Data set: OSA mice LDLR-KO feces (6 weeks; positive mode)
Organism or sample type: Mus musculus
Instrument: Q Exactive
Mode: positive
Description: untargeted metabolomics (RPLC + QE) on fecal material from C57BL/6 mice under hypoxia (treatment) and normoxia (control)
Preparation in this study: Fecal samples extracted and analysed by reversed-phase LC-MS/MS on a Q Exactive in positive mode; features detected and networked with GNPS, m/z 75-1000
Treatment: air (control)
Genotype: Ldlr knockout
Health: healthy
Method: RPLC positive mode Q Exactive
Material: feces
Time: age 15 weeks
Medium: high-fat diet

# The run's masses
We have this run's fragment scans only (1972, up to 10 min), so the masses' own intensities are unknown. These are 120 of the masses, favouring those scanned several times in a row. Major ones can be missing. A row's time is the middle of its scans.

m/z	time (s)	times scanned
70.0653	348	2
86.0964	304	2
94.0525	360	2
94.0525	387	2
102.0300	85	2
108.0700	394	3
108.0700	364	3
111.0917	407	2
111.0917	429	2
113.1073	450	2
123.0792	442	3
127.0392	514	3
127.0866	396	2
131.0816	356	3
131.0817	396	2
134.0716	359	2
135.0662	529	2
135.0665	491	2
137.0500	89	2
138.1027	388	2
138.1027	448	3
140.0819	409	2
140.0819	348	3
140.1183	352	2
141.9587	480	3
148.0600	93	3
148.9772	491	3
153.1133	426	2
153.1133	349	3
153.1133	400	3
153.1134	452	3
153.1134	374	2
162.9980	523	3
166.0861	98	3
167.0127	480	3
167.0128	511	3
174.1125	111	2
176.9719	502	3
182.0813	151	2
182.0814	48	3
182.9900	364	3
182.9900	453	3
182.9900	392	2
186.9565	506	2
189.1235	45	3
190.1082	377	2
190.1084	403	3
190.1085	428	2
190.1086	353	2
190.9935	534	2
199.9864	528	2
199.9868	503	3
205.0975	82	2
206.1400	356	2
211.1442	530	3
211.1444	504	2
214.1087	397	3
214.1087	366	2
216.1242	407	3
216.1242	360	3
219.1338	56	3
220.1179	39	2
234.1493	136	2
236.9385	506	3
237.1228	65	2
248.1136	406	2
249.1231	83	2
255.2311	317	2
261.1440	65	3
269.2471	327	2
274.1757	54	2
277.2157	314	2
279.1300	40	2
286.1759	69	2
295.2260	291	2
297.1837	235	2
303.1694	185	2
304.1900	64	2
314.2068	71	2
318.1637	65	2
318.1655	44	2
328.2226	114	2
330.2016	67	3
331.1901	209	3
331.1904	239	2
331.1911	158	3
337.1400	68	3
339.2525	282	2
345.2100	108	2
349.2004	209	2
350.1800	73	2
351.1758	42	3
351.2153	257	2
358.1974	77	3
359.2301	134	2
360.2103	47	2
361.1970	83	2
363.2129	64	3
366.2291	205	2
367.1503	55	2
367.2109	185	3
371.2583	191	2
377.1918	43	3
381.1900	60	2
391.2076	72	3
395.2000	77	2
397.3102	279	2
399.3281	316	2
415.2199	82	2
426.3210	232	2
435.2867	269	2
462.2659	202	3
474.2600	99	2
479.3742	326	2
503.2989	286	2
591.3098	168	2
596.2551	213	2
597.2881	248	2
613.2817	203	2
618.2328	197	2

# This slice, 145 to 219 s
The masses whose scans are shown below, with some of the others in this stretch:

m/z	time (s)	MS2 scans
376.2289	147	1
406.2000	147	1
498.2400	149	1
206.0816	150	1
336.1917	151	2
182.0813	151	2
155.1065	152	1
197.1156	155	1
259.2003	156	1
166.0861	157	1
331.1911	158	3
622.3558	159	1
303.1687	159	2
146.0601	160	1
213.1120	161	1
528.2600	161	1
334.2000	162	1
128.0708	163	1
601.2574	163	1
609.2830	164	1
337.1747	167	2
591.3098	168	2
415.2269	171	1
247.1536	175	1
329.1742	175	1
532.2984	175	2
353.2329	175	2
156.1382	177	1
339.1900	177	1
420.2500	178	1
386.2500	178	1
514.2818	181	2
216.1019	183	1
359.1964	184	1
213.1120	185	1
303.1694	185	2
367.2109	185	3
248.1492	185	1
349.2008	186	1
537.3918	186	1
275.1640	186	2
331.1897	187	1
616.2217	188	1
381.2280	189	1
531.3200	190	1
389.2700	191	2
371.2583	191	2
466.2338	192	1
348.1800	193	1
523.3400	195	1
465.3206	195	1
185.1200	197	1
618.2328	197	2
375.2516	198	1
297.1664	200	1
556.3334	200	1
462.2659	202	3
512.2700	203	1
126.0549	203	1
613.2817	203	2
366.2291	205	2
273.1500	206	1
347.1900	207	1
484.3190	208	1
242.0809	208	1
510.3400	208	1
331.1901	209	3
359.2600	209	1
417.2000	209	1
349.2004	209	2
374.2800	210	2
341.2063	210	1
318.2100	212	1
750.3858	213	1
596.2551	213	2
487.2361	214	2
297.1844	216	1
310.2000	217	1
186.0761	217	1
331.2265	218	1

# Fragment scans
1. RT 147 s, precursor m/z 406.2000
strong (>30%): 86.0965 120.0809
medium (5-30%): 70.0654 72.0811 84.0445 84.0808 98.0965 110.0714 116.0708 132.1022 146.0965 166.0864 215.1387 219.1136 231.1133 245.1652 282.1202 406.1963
By mass alone: 146.0965 C10H12N+, 120.0809 C8H10N+, 116.0708 C5H10NO2+, 98.0965 C6H12N+, 86.0965 C5H12N+, 84.0808 C5H10N+, 84.0445 C4H6NO+, 72.0811 C4H10N+, 70.0654 C4H8N+. Possible markers: 120.0809 (phenylalanine immonium), 86.0965 (leucine or isoleucine immonium), 70.0654 (proline immonium).

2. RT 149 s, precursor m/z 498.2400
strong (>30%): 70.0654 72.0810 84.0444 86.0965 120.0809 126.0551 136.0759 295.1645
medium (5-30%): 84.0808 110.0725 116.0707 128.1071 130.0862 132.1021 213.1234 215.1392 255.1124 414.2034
By mass alone: 120.0809 C8H10N+, 116.0707 C5H10NO2+, 86.0965 C5H12N+, 84.0808 C5H10N+, 84.0444 C4H6NO+, 72.0810 C4H10N+, 70.0654 C4H8N+. Possible markers: 120.0809 (phenylalanine immonium), 86.0965 (leucine or isoleucine immonium), 84.0808 (lysine or pipecolate immonium).

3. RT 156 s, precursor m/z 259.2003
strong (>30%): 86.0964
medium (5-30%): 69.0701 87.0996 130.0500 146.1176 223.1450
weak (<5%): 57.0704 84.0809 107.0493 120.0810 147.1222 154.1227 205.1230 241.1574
Likely Leu-leu-ome, COC(=O)C(CC(C)C)NC(=O)C(N)CC(C)C or a close isomer (C13H26N2O3, [M+H]+). (p = 0.74).
Chance of each structure for C13H26N2O3 [M+H]+:
Leu-leu-ome, COC(=O)C(CC(C)C)NC(=O)C(N)CC(C)C 49%
none of these 51%
Assigned peaks:
m/z 69.0701 C5H9+
m/z 86.0964 C5H12N+
m/z 130.0500 C5H8NO3+
m/z 146.1176 C7H16NO2+
m/z 154.1227 C9H16NO+

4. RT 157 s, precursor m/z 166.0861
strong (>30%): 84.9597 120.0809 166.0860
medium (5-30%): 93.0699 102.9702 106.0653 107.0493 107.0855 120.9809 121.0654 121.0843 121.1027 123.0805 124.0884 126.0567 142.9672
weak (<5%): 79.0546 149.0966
Likely Phenylalanine, NC(Cc1ccccc1)C(=O)O (C9H11NO2, [M+H]+). (p = 0.79).
Chance of each structure for C9H11NO2 [M+H]+:
Phenylalanine, NC(Cc1ccccc1)C(=O)O 79%
none of these 21%
Assigned peaks:
m/z 79.0546 C6H7+ (piece *c1ccccc1)
m/z 93.0699 C7H9+ (piece *Cc1ccccc1)
m/z 106.0653 C7H8N+ loss of C2H4O2
m/z 107.0493 C7H7O+ loss of C2H5NO
m/z 107.0855 C8H11+ loss of CHNO2
m/z 120.0809 C8H10N+ phenylalanine immonium
m/z 121.0654 C8H9O+ loss of CH3NO
m/z 123.0805 C8H11O+ loss of HNCO
m/z 166.0860 C9H12NO2+ (precursor)

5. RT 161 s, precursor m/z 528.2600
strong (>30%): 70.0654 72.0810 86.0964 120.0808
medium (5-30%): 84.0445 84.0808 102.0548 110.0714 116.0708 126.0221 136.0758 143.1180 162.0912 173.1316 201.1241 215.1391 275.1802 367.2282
By mass alone: 120.0808 C8H10N+, 116.0708 C5H10NO2+, 102.0548 C4H8NO2+, 86.0964 C5H12N+, 84.0808 C5H10N+, 84.0445 C4H6NO+, 72.0810 C4H10N+, 70.0654 C4H8N+. Possible markers: 120.0808 (phenylalanine immonium), 86.0964 (leucine or isoleucine immonium), 70.0654 (proline immonium).

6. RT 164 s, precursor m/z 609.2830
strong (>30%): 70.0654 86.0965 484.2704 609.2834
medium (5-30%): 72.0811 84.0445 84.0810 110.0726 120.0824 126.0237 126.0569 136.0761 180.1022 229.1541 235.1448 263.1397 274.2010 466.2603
By mass alone: 136.0761 C8H10NO+, 86.0965 C5H12N+, 84.0810 C5H10N+, 84.0445 C4H6NO+, 72.0811 C4H10N+, 70.0654 C4H8N+. Possible markers: 136.0761 (tyrosine immonium), 86.0965 (leucine or isoleucine immonium), 84.0445 (glutamate or glutamine fragment).

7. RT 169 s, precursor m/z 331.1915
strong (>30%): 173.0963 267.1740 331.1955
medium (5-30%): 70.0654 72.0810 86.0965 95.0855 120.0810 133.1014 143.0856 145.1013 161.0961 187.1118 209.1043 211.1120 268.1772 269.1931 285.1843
By mass alone: 145.1013 C11H13+, 143.0856 C11H11+, 133.1014 C10H13+, 120.0810 C8H10N+, 95.0855 C7H11+, 86.0965 C5H12N+, 72.0810 C4H10N+, 70.0654 C4H8N+. Possible markers: 70.0654 (proline immonium).

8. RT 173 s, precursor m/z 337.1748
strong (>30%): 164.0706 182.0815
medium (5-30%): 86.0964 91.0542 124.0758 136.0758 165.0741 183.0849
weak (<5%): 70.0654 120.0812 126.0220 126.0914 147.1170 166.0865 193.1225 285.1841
Best ion formula, uncertain: C17H25N2O5+. This ion alone may not settle the call. (p = 0.70).
Assigned peaks:
m/z 86.0964 C5H12N+
m/z 91.0542 C7H7+
m/z 124.0758 C7H10NO+
m/z 136.0758 C8H10NO+
m/z 164.0706 C9H10NO2+
m/z 182.0815 C9H12NO3+

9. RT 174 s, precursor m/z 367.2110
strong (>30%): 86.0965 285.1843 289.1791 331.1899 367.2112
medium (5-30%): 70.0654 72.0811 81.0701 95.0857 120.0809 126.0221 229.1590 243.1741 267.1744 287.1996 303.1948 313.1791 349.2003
Precursor loses H2O to 349.2003, 2 H2O to 331.1899, 3 H2O to 313.1791, CH2O2 + H2O to 303.1948. By mass alone: 120.0809 C8H10N+, 95.0857 C7H11+, 86.0965 C5H12N+, 81.0701 C6H9+, 72.0811 C4H10N+, 70.0654 C4H8N+. Possible markers: 120.0809 (phenylalanine immonium), 86.0965 (leucine or isoleucine immonium), 70.0654 (proline immonium).

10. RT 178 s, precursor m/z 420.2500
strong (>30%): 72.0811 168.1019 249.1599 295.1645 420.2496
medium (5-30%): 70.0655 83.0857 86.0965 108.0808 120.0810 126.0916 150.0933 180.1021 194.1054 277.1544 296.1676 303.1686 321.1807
Candidate ion formulas, none certain: C22H34N3O5+ 0.66. The first would be C22H33N3O5 as [M+H]+. If C22H34N3O5+: peaks explained: 321.1807 C17H25N2O4+, 303.1686 C17H23N2O3+, 295.1645 C15H23N2O4+, 277.1544 C15H21N2O3+, 249.1599 C14H21N2O2+, 180.1021 C10H14NO2+, 168.1019 C9H14NO2+, 126.0916 C7H12NO+, 120.0810 C8H10N+, 108.0808 C7H10N+, 86.0965 C5H12N+, 83.0857 C6H11+, 72.0811 C4H10N+, 70.0655 C4H8N+.

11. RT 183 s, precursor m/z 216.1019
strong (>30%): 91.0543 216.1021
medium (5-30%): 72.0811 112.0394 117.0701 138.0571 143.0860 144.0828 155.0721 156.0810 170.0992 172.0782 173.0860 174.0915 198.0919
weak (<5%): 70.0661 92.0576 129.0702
Composition C13H14NO2+; not identified further. (p = 0.99).
Assigned peaks:
m/z 70.0661 C4H8N+
m/z 91.0543 C7H7+
m/z 112.0394 C5H6NO2+
m/z 117.0701 C9H9+ loss of C4H5NO2
m/z 129.0702 C10H9+ loss of C3H5NO2
m/z 143.0860 C11H11+ loss of C2H3NO2
m/z 155.0721 C11H9N+•
m/z 156.0810 C11H10N+ loss of C2H4O2
m/z 174.0915 C11H12NO+ loss of C2H2O
m/z 198.0919 C13H12NO+ loss of H2O
m/z 216.1021 C13H14NO2+ (precursor)

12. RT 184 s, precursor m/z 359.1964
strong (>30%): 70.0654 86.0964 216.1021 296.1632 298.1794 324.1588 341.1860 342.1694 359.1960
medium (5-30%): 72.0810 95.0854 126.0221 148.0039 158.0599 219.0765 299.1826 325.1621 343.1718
Composition C20H27N2O4+; not identified further. (p = 0.98).
Assigned peaks:
m/z 70.0654 C4H8N+
m/z 72.0810 C4H10N+
m/z 86.0964 C5H12N+
m/z 95.0854 C7H11+
m/z 158.0599 C10H8NO+
m/z 216.1021 C13H14NO2+
m/z 219.0765 C11H11N2O3+
m/z 296.1632 C19H22NO2+ loss of CH5NO2
m/z 298.1794 C19H24NO2+ loss of CH3NO2
m/z 324.1588 C20H22NO3+ loss of H2O + NH3
m/z 341.1860 C20H25N2O3+ loss of H2O
m/z 342.1694 C20H24NO4+ loss of NH3
m/z 359.1960 C20H27N2O4+ (precursor)

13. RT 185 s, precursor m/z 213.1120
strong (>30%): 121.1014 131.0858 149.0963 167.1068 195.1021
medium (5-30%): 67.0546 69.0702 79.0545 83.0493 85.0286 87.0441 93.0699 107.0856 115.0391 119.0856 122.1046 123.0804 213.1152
Composition C11H17O4+; not identified further. (p = 1.00).
Assigned peaks:
m/z 67.0546 C5H7+
m/z 69.0702 C5H9+
m/z 79.0545 C6H7+
m/z 83.0493 C5H7O+
m/z 85.0286 C4H5O2+
m/z 87.0441 C4H7O2+
m/z 93.0699 C7H9+
m/z 107.0856 C8H11+
m/z 115.0391 C5H7O3+ loss of C6H10O
m/z 119.0856 C9H11+ loss of C2H6O4
m/z 121.1014 C9H13+ loss of C2H4O4
m/z 123.0804 C8H11O+ loss of C3H6O3
m/z 131.0858 C10H11+
m/z 149.0963 C10H13O+ loss of CH2O2 + H2O
m/z 167.1068 C10H15O2+ loss of CH2O2
m/z 195.1021 C11H15O3+ loss of H2O

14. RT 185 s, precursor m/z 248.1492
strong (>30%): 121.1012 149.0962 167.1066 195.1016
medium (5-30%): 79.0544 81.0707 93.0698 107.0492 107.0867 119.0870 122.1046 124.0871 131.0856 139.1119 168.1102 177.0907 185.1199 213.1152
Ion C11H22NO5+, likely [M+NH4]+ of C11H18O5; structure open. (p = 0.98).
Assigned peaks:
m/z 79.0544 C6H7+
m/z 81.0707 C6H9+
m/z 93.0698 C7H9+
m/z 107.0492 C7H7O+
m/z 121.1012 C9H13+
m/z 131.0856 C10H11+
m/z 139.1119 C9H15O+
m/z 149.0962 C10H13O+
m/z 167.1066 C10H15O2+
m/z 177.0907 C11H13O2+
m/z 195.1016 C11H15O3+ loss of 2 H2O + NH3

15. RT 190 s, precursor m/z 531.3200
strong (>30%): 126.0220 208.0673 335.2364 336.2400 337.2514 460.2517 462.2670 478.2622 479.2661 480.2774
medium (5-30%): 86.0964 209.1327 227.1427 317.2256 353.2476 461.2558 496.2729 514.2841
By mass alone: 86.0964 C5H12N+. Possible markers: 86.0964 (leucine or isoleucine immonium).

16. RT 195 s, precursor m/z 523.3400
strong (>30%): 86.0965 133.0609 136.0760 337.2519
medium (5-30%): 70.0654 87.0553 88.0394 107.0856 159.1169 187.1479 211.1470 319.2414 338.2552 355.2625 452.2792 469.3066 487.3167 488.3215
Ion C28H47N2O7+, likely [M+H]+ of C28H46N2O7; structure open. (p = 0.96). Class: Steroids and steroid derivatives.
Assigned peaks:
m/z 70.0654 C4H8N+
m/z 86.0965 C5H12N+
m/z 87.0553 C3H7N2O+
m/z 88.0394 C3H6NO2+
m/z 107.0856 C8H11+
m/z 133.0609 C4H9N2O3+
m/z 136.0760 C8H10NO+
m/z 159.1169 C12H15+
m/z 187.1479 C14H19+
m/z 211.1470 C16H19+
m/z 355.2625 C24H35O2+
m/z 452.2792 C28H38NO4+
m/z 469.3066 C28H41N2O4+ loss of 3 H2O
m/z 487.3167 C28H43N2O5+ loss of 2 H2O

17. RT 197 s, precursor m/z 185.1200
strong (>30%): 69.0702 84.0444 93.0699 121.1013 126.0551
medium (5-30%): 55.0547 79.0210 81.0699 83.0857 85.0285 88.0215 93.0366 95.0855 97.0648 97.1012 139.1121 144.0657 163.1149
No annotation.

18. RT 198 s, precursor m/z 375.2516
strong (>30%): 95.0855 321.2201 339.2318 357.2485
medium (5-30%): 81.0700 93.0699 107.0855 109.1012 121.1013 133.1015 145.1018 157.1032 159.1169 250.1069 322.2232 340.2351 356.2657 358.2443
Composition C23H35O4+; not identified further. (p = 0.99).
Chance of each structure:
Calcitroate, C=C1C(=CC=C2CCCC3(C)C2CCC3C(C)CC(=O)O)CC(O)CC1O as [M+H]+ 10%
CC(CC(=O)O)C1CCC2C3C(O)CC4CC(=O)CCC4(C)C3CC(O)C12C as [M+H-H2O]+ 8%
Digitoxigenin, CC12CCC(O)CC1CCC1C2CCC2(C)C(C3=CC(=O)OC3)CCC12O as [M+H]+ 6%
none of these 76%
Assigned peaks:
m/z 81.0700 C6H9+
m/z 93.0699 C7H9+
m/z 95.0855 C7H11+
m/z 107.0855 C8H11+
m/z 109.1012 C8H13+
m/z 121.1013 C9H13+
m/z 133.1015 C10H13+
m/z 145.1018 C11H13+
m/z 159.1169 C12H15+
m/z 321.2201 C23H29O+ loss of 3 H2O
m/z 339.2318 C23H31O2+ loss of 2 H2O

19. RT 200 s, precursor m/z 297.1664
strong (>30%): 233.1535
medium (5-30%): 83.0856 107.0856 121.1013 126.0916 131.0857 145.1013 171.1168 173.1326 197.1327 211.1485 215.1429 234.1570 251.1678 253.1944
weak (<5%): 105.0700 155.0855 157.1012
By mass alone: 173.1326 C13H17+, 171.1168 C13H15+, 145.1013 C11H13+, 131.0857 C10H11+, 121.1013 C9H13+, 107.0856 C8H11+, 83.0856 C6H11+.

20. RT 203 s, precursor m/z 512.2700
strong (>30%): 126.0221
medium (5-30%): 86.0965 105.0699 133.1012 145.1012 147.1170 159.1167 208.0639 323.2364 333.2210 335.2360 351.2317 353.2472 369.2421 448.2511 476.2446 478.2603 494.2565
Ion C26H42NO7S+, likely [M+H]+ of C26H41NO7S; structure open. (p = 0.82). Class: Steroids and steroid derivatives.
Assigned peaks:
m/z 86.0965 C5H12N+
m/z 105.0699 C8H9+
m/z 126.0221 C2H8NO3S+
m/z 133.1012 C10H13+
m/z 145.1012 C11H13+
m/z 147.1170 C11H15+
m/z 159.1167 C12H15+
m/z 208.0639 C7H14NO4S+
m/z 323.2364 C23H31O+
m/z 333.2210 C24H29O+
m/z 335.2360 C24H31O+
m/z 351.2317 C24H31O2+
m/z 353.2472 C24H33O2+
m/z 369.2421 C24H33O3+
m/z 448.2511 C25H38NO4S+ loss of CH2O2 + H2O
m/z 476.2446 C26H38NO5S+ loss of 2 H2O
m/z 494.2565 C26H40NO6S+ loss of H2O

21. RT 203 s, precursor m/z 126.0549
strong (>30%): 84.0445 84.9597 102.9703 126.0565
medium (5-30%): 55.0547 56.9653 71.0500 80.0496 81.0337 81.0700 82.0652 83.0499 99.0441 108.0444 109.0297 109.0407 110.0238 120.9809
Best ion formula, uncertain: C6H8NO2+.

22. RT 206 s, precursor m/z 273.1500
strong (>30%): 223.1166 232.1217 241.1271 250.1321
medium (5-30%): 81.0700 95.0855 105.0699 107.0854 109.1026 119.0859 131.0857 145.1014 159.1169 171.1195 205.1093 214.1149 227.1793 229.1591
Precursor loses CO2 to 229.1591. By mass alone: 159.1169 C12H15+, 145.1014 C11H13+, 131.0857 C10H11+, 119.0859 C9H11+, 107.0854 C8H11+, 105.0699 C8H9+, 95.0855 C7H11+, 81.0700 C6H9+.

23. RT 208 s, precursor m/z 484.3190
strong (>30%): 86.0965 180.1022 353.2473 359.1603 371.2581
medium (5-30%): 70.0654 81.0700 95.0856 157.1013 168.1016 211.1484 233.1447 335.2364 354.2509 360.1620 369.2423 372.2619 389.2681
By mass alone: 157.1013 C12H13+, 95.0856 C7H11+, 86.0965 C5H12N+, 81.0700 C6H9+, 70.0654 C4H8N+. Possible markers: 86.0965 (leucine or isoleucine immonium), 70.0654 (proline immonium).

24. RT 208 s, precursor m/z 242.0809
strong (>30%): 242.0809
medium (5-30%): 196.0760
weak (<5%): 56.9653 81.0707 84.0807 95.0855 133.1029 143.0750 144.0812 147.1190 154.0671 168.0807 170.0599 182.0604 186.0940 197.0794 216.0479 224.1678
Ion C14H12NO3+, likely [M+H]+ of C14H11NO3; structure open. (p = 0.77).
Assigned peaks:
m/z 144.0812 C10H10N+ loss of C4H2O3
m/z 168.0807 C12H10N+ loss of C2H2O3
m/z 170.0599 C11H8NO+ loss of C3H4O2
m/z 182.0604 C12H8NO+ loss of C2H4O2
m/z 196.0760 C13H10NO+ loss of CH2O2
m/z 242.0809 C14H12NO3+ (precursor)

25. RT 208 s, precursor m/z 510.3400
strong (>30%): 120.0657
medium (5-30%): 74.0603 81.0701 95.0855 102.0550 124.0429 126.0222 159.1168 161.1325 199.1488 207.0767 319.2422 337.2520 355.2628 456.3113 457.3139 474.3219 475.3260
Ion C28H48NO7+, likely [M+H]+ of C28H47NO7; structure open. (p = 0.92). Class: Steroids and steroid derivatives.
Chance of each structure for C28H47NO7 [M+H]+:
Thr-bMCA, CC(O)C(NC(=O)CCC(C)C1CCC2C3C(O)C(O)C4CC(O)CCC4(C)C3CCC12C)C(=O)O (in silico) 4%
Thr-CA, CC(O)C(NC(=O)CCC(C)C1CCC2C3C(O)CC4CC(O)CCC4(C)C3CC(O)C12C)C(=O)O 3%
CC(CCC(=O)NC(CCO)C(=O)O)C1CCC2C3C(O)C(O)C4CC(O)CCC4(C)C3CCC12C (in silico) 3%
none of these 90%
Assigned peaks:
m/z 74.0603 C3H8NO+
m/z 81.0701 C6H9+
m/z 95.0855 C7H11+
m/z 102.0550 C4H8NO2+
m/z 120.0657 C4H10NO3+
m/z 159.1168 C12H15+
m/z 161.1325 C12H17+
m/z 199.1488 C15H19+
m/z 456.3113 C28H42NO4+ loss of 3 H2O
m/z 474.3219 C28H44NO5+ loss of 2 H2O

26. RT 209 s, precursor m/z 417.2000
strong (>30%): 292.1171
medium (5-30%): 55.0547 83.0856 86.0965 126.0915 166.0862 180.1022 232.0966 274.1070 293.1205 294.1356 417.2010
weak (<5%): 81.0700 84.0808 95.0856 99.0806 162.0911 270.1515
By mass alone: 86.0965 C5H12N+, 83.0856 C6H11+, 55.0547 C4H7+.

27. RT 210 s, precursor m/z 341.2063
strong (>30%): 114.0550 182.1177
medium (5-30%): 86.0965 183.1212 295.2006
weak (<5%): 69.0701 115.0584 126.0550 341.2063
Ion C17H29N2O5+, likely [M+H]+ of C17H28N2O5; structure open. (p = 0.87).
Assigned peaks:
m/z 86.0965 C5H12N+
m/z 114.0550 C5H8NO2+
m/z 182.1177 C10H16NO2+
m/z 295.2006 C16H27N2O3+ loss of CH2O2
m/z 341.2063 C17H29N2O5+ (precursor)

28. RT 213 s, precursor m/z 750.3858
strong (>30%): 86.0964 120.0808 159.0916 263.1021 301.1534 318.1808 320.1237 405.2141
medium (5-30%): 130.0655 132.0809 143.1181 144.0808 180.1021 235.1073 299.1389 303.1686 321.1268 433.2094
Ion C38H52N7O9+, likely [M+H]+ of C38H51N7O9; structure open. (p = 0.96). Class: Polypeptides.
Assigned peaks:
m/z 86.0964 C5H12N+
m/z 120.0808 C8H10N+
m/z 130.0655 C9H8N+
m/z 132.0809 C9H10N+
m/z 143.1181 C7H15N2O+
m/z 144.0808 C10H10N+
m/z 159.0916 C10H11N2+
m/z 180.1021 C10H14NO2+
m/z 235.1073 C12H15N2O3+
m/z 263.1021 C13H15N2O4+
m/z 299.1389 C17H19N2O3+
m/z 318.1808 C17H24N3O3+

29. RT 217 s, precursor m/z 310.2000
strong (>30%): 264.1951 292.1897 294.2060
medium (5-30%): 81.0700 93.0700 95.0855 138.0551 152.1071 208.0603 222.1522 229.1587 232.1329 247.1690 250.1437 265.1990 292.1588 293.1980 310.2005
Composition C17H28NO4+; not identified further. (p = 0.92).
Assigned peaks:
m/z 81.0700 C6H9+
m/z 93.0700 C7H9+
m/z 95.0855 C7H11+
m/z 138.0551 C7H8NO2+
m/z 152.1071 C9H14NO+
m/z 229.1587 C16H21O+
m/z 232.1329 C14H18NO2+
m/z 247.1690 C16H23O2+ loss of CH5NO2
m/z 250.1437 C14H20NO3+ loss of C3H8O
m/z 264.1951 C16H26NO2+ loss of CH2O2
m/z 292.1897 C17H26NO3+ loss of H2O
m/z 293.1980 C17H27NO3+•
m/z 310.2005 C17H28NO4+ (precursor)

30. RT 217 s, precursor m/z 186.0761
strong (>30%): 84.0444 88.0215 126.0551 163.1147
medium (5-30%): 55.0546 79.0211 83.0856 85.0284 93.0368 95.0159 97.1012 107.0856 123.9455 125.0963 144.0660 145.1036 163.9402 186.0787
Composition C8H12NO4+; not identified further.

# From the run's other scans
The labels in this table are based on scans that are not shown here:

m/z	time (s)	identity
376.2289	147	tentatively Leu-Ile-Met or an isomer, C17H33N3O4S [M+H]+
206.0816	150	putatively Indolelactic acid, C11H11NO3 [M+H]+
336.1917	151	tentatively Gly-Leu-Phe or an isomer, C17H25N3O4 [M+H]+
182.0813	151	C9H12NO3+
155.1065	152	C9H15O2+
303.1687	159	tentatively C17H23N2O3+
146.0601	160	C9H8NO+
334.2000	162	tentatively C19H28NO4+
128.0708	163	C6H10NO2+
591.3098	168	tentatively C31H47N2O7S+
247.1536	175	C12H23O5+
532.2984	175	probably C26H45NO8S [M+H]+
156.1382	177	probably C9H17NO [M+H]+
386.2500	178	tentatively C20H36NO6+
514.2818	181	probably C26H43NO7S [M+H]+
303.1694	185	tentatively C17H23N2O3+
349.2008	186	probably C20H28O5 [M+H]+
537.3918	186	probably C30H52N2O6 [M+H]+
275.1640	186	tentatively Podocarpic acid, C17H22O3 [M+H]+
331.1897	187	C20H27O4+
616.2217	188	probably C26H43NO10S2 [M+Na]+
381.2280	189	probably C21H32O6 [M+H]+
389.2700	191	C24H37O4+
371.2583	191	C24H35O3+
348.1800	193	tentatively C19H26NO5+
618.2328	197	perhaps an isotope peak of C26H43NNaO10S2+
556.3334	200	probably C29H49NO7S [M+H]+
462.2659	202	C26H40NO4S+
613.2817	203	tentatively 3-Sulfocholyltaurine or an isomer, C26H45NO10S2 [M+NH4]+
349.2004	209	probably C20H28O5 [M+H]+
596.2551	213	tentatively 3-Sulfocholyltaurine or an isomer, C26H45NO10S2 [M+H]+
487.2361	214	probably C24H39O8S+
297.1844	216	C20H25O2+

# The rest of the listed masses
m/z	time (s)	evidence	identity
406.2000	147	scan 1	no label
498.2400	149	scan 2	no label
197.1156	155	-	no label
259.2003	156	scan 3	likely Leu-leu-ome or an isomer, C13H26N2O3 [M+H]+
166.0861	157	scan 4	likely Phenylalanine, C9H11NO2 [M+H]+
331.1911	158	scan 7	no label
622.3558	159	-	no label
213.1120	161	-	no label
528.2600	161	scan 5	no label
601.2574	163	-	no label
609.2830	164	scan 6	no label
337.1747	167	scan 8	tentatively C17H25N2O5+
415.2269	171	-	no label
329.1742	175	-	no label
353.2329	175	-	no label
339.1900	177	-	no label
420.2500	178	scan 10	no label
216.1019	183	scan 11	C13H14NO2+
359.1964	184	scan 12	C20H27N2O4+
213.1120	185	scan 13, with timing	probably [M+H-H2O]+ of the molecule that gives 248.1492 (C11H18O5)
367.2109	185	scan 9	no label
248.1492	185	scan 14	probably C11H18O5 [M+NH4]+
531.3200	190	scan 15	no label
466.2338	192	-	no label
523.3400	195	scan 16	probably C28H46N2O7 [M+H]+
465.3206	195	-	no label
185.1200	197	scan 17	no label
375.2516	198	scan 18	C23H35O4+
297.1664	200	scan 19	no label
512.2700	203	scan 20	probably C26H41NO7S [M+H]+
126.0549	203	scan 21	tentatively C6H8NO2+
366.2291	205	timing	probably [M+NH4]+ of the molecule that gives 349.2004 (C20H28O5)
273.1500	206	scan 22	no label
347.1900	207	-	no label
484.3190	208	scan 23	no label
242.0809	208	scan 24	probably C14H11NO3 [M+H]+
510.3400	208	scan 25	probably C28H47NO7 [M+H]+
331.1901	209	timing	probably [M+H-H2O]+ of the molecule that gives 349.2004 (C20H28O5)
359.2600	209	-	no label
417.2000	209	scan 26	no label
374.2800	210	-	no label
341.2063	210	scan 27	probably C17H28N2O5 [M+H]+
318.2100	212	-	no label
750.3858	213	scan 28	probably C38H51N7O9 [M+H]+
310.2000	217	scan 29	C17H28NO4+
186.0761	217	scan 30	probably C8H12NO4+
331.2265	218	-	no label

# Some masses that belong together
- At 185 s, 2 masses probably come from one molecule, C11H18O5: 248.1492 [M+NH4]+ and 213.1120 [M+H-H2O]+.
- At 209 s, 3 masses probably come from one molecule, C20H28O5: 349.2004 [M+H]+, 366.2291 [M+NH4]+ and 331.1901 [M+H-H2O]+.